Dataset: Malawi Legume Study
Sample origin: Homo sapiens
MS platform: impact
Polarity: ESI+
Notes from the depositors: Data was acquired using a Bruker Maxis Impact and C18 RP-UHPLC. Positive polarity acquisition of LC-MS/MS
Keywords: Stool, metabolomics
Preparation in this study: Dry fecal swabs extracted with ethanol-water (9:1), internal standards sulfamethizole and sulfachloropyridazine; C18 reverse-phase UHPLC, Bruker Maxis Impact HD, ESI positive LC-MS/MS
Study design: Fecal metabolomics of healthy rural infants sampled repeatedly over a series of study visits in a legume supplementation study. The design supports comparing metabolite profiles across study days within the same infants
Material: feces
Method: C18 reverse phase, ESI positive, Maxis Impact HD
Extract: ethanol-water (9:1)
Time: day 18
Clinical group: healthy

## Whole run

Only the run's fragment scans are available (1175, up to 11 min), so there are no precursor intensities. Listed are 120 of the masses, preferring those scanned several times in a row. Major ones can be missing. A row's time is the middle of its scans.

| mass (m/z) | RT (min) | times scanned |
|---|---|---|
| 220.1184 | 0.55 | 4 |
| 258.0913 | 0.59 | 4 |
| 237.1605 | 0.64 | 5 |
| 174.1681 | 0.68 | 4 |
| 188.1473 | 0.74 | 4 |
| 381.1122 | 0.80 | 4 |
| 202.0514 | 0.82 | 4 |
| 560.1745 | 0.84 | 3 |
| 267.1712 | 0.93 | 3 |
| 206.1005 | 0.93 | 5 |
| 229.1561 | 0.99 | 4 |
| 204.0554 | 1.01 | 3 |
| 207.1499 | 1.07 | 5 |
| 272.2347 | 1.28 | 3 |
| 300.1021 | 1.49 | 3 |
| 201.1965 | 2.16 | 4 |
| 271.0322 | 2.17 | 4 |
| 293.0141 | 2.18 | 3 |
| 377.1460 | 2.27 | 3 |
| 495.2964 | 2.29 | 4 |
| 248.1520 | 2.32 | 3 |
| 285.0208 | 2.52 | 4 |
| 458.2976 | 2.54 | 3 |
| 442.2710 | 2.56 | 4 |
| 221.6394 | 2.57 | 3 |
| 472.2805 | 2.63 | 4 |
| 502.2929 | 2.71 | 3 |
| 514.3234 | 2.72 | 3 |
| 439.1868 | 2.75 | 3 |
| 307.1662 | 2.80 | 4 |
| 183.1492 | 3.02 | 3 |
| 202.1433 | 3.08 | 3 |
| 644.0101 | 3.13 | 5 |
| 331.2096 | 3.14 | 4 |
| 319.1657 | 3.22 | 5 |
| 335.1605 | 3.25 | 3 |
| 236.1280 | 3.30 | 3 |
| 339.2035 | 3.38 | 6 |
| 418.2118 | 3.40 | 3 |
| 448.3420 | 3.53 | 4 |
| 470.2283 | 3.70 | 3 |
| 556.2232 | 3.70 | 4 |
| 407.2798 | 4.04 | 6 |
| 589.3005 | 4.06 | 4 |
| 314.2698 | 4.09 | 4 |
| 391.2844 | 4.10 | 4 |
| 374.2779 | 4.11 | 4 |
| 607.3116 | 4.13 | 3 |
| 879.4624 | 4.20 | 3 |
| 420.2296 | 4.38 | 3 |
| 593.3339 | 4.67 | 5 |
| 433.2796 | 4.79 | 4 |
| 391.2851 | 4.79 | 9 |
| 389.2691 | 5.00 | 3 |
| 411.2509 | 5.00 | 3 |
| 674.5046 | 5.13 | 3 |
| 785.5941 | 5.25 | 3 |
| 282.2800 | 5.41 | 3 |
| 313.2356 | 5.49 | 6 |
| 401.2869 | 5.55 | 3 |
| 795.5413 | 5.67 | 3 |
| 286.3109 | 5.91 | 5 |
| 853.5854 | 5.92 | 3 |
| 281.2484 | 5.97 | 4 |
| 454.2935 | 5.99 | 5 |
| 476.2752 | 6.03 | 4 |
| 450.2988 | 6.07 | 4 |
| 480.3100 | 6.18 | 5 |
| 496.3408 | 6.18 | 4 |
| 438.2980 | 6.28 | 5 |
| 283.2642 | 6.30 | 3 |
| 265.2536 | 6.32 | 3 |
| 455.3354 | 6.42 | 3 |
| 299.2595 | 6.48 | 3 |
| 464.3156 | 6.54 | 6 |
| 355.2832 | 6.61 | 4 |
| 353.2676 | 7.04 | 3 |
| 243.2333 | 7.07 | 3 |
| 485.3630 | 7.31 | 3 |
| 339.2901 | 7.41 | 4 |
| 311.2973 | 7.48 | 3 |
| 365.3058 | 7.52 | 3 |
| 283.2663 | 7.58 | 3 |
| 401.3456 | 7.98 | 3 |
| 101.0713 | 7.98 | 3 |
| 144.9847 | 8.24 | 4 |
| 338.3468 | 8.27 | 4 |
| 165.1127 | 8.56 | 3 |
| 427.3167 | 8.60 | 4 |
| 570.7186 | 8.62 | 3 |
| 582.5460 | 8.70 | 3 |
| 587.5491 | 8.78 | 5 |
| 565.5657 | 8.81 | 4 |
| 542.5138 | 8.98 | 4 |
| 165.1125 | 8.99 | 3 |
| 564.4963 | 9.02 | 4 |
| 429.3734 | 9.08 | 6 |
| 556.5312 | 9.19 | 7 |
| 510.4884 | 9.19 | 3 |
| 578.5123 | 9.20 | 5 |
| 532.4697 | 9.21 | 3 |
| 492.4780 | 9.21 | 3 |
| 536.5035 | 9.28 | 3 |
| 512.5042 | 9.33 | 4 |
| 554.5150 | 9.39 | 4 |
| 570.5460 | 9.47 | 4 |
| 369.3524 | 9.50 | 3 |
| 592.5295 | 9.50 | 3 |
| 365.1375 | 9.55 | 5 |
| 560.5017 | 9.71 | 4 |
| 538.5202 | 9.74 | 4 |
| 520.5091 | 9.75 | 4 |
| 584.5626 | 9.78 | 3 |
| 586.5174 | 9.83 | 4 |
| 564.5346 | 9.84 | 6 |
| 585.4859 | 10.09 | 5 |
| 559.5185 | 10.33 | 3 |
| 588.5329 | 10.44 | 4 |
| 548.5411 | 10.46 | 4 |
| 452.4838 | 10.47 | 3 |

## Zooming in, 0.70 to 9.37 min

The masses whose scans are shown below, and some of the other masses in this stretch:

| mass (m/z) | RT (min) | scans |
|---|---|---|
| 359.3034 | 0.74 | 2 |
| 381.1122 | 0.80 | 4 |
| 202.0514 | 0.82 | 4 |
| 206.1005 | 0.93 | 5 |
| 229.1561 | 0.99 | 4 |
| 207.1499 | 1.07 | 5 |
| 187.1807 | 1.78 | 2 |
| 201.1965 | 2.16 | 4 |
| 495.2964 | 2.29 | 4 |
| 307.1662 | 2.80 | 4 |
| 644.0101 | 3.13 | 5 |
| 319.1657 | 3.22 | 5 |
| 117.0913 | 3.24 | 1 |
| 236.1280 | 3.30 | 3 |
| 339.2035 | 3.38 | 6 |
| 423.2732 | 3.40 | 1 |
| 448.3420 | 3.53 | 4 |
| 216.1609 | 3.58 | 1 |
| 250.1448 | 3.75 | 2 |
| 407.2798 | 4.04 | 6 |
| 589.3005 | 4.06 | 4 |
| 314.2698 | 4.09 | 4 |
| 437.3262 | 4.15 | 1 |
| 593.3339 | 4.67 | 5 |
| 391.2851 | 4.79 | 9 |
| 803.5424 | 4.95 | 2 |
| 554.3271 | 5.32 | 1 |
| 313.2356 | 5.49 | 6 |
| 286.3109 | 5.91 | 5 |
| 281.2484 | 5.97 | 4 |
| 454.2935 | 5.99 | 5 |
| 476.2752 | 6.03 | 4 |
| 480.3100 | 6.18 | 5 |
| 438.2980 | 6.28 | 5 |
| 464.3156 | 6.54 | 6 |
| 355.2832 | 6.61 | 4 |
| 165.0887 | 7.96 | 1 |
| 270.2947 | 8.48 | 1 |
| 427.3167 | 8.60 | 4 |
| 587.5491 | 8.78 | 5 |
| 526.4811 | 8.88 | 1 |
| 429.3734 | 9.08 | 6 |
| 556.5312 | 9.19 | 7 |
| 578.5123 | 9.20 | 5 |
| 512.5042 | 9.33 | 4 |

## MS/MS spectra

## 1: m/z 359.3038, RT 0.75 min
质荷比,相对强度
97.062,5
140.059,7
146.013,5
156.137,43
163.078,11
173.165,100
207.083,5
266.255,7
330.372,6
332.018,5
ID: Tentative formulas, best first: C23H39N2O+, score 0.16.

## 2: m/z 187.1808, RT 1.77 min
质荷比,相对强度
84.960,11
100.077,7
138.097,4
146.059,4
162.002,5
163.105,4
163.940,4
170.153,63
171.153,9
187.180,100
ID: Ion C10H23N2O+, likely [M+H]+ of C10H22N2O; structure open. Confidence 0.94.

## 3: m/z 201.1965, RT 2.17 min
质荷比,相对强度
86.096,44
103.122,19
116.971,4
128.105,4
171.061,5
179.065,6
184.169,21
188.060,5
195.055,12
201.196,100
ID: Fragment formulas: 184.169 C11H22NO+, 103.122 C5H15N2+, 86.096 C5H12N+. Ion C11H25N2O+, likely [M+H]+ of C11H24N2O; structure open. Confidence 0.97.

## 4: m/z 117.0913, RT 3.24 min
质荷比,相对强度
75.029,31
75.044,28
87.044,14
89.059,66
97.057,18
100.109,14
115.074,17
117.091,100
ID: Fragment formulas: 89.059 C4H9O2+, 87.044 C4H7O2+, 75.044 C3H7O2+. Ion C6H13O2+, likely [M+H]+ of C6H12O2; structure open. Confidence 0.99.
Structure candidates for C6H12O2 [M+H]+, most likely first:
  Butyl acetate, CCCCOC(C)=O, p=42%
  Methyl pentanoate, CCCCC(=O)OC, p=12%
  5-methyl-1,4-dioxepane, CC1CCOCCO1, p=6%
  other, p=40%

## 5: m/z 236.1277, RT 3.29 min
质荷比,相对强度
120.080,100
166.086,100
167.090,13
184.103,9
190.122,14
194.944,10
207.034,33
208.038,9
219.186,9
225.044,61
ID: Ion C13H18NO3+, likely [M+H]+ of C13H17NO3; structure open. Confidence 0.93.
Structure candidates for C13H17NO3 [M+H]+, most likely first:
  2-(2-methylpropanoylamino)-3-phenylpropanoic acid, CC(C)C(=O)NC(Cc1ccccc1)C(=O)O, p=22%
  Phe-C4:0, CCCC(=O)NC(Cc1ccccc1)C(=O)O, p=13%
  other, p=65%

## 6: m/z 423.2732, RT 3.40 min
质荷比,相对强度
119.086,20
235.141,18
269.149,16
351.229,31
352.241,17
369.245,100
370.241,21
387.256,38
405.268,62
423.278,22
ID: Assigned ions: 387.256 C24H35O4+, 369.245 C24H33O3+, 119.086 C9H11+. Composition C24H39O6+; not identified further.

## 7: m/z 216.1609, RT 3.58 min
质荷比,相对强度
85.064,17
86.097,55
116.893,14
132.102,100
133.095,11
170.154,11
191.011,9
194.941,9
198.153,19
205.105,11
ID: Ion C11H22NO3+, likely [M+H]+ of C11H21NO3; structure open. A better scan would help confirm this. Confidence 0.76.

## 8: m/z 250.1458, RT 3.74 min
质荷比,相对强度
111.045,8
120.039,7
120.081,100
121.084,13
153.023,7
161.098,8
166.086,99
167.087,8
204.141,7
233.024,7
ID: Tentative composition C14H20NO3+. A better scan would help confirm this. Confidence 0.77.

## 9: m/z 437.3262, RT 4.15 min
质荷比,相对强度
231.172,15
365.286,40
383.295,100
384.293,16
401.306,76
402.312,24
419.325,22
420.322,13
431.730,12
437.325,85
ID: Composition C26H45O5+; not identified further. Confidence 0.97.
Structure candidates for C26H44O5 [M+H]+, most likely first:
  CC(CCCCC(=O)O)C1CCC2C3C(O)C(O)C4CC(O)CCC4(C)C3CCC12C, p=22%
  CCC1C(O)C2C3CCC(C(C)CCC(=O)O)C3(C)CC(O)C2C2(C)CCC(O)CC12, p=9%
  CCOC(=O)CCC(C)C1CCC2C3C(O)C(O)C4CC(O)CCC4(C)C3CCC12C, p=6%
  CCC1C(O)C2C(CC(O)C3(C)C(C(C)CCC(=O)O)CCC23)C2(C)CCC(O)CC12, p=5%
  CCC1C(O)C2C(CCC3(C)C2CC(O)C3C(C)CCC(=O)O)C2(C)CCC(O)CC12, p=5%
  other, p=53%

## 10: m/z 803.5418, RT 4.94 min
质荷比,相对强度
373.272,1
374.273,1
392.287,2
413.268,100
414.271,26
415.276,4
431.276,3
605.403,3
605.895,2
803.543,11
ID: Composition C48H76NaO8+; not identified further. Confidence 1.00.

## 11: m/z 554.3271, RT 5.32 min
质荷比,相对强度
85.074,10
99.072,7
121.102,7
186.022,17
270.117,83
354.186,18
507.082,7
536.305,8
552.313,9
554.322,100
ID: By mass alone: 121.102 C9H13+.

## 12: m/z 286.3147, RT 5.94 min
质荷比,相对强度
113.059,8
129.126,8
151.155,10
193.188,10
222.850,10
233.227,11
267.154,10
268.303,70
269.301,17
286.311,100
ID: Neutral losses: H2O to 268.303.

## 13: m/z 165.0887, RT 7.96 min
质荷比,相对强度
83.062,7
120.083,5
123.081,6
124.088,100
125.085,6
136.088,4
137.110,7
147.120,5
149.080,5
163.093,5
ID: Tentative composition C8H14NaO2+. Confidence 0.62.
Structure candidates for C8H14O2 [M+Na]+, most likely first:
  gamma-Octanolactone, CCCCC1CCC(=O)O1, p=15%
  other, p=85%

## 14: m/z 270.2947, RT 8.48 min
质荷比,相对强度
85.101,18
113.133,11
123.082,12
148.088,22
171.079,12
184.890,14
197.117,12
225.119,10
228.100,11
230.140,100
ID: Not annotated.

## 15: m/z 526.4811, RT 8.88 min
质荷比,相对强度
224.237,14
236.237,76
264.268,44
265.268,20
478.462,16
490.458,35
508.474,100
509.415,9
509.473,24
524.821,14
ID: Composition C32H64NO4+; not identified further. Confidence 1.00.

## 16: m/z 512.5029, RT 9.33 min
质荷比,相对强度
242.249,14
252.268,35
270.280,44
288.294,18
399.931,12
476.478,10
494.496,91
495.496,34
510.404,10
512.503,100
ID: Ion C32H66NO3+, likely [M+H]+ of C32H65NO3; structure open. Confidence 0.94.

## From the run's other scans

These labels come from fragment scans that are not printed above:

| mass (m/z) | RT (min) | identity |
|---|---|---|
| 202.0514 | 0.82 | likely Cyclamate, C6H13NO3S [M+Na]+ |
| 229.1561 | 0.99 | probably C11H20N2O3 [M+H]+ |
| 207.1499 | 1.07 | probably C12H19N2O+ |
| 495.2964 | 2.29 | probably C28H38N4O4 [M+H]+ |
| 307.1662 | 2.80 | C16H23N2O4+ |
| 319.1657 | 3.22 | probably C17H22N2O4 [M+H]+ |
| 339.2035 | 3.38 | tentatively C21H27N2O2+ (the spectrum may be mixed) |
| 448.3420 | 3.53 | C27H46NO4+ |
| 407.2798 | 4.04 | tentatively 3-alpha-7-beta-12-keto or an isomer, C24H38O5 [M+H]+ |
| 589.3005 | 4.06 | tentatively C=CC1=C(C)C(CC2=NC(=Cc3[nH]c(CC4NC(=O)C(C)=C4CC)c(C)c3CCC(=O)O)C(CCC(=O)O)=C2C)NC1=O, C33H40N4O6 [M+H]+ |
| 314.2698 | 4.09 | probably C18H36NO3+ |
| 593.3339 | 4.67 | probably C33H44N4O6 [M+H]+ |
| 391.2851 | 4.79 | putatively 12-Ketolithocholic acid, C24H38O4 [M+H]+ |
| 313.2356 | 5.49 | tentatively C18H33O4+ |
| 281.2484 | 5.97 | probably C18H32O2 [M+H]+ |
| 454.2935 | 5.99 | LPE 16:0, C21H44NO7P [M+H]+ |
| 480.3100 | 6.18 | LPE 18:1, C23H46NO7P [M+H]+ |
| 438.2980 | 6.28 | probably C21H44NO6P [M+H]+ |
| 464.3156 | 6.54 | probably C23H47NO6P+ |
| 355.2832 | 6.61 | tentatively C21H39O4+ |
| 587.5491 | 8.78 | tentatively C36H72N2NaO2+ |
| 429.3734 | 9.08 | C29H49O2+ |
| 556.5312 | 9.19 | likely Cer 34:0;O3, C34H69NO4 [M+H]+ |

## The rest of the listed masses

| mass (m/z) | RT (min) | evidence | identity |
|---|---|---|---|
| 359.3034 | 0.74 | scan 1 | unassigned |
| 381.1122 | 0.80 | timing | probably [2M+Na]+ of the molecule that gives 202.0514 (likely Cyclamate) |
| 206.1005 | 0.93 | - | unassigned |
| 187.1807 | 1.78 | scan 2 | probably C10H22N2O [M+H]+ |
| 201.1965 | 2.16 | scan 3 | probably C11H24N2O [M+H]+ |
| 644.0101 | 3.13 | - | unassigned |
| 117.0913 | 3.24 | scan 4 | probably C6H12O2 [M+H]+ |
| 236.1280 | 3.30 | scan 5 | probably C13H17NO3 [M+H]+ |
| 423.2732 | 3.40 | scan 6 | probably C24H39O6+ |
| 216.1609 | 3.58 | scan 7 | probably C11H21NO3 [M+H]+ |
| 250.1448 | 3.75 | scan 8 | tentatively C14H20NO3+ |
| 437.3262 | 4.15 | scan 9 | C26H45O5+ |
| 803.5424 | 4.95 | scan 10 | C48H76NaO8+ |
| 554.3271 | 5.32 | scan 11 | unassigned |
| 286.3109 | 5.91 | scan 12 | unassigned |
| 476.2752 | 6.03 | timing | probably [M+Na]+ of the molecule that gives 454.2935 (LPE 16:0) |
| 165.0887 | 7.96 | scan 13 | tentatively C8H14NaO2+ |
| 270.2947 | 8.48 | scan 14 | unassigned |
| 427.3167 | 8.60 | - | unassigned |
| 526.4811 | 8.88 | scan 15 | C32H64NO4+ |
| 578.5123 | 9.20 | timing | probably [M+Na]+ of the molecule that gives 556.5312 (likely Cer 34:0;O3) |
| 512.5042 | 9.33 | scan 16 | probably C32H65NO3 [M+H]+ |

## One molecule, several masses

- At 0.82 min, 2 masses probably come from one molecule, likely Cyclamate (C6H13NO3S): 202.0514 [M+Na]+ and 381.1122 [2M+Na]+.
- At 5.99 min, 2 masses probably come from one molecule, LPE 16:0 (C21H44NO7P): 454.2935 [M+H]+ and 476.2752 [M+Na]+.
- At 9.19 min, 2 masses probably come from one molecule, likely Cer 34:0;O3 (C34H69NO4): 556.5312 [M+H]+ and 578.5123 [M+Na]+.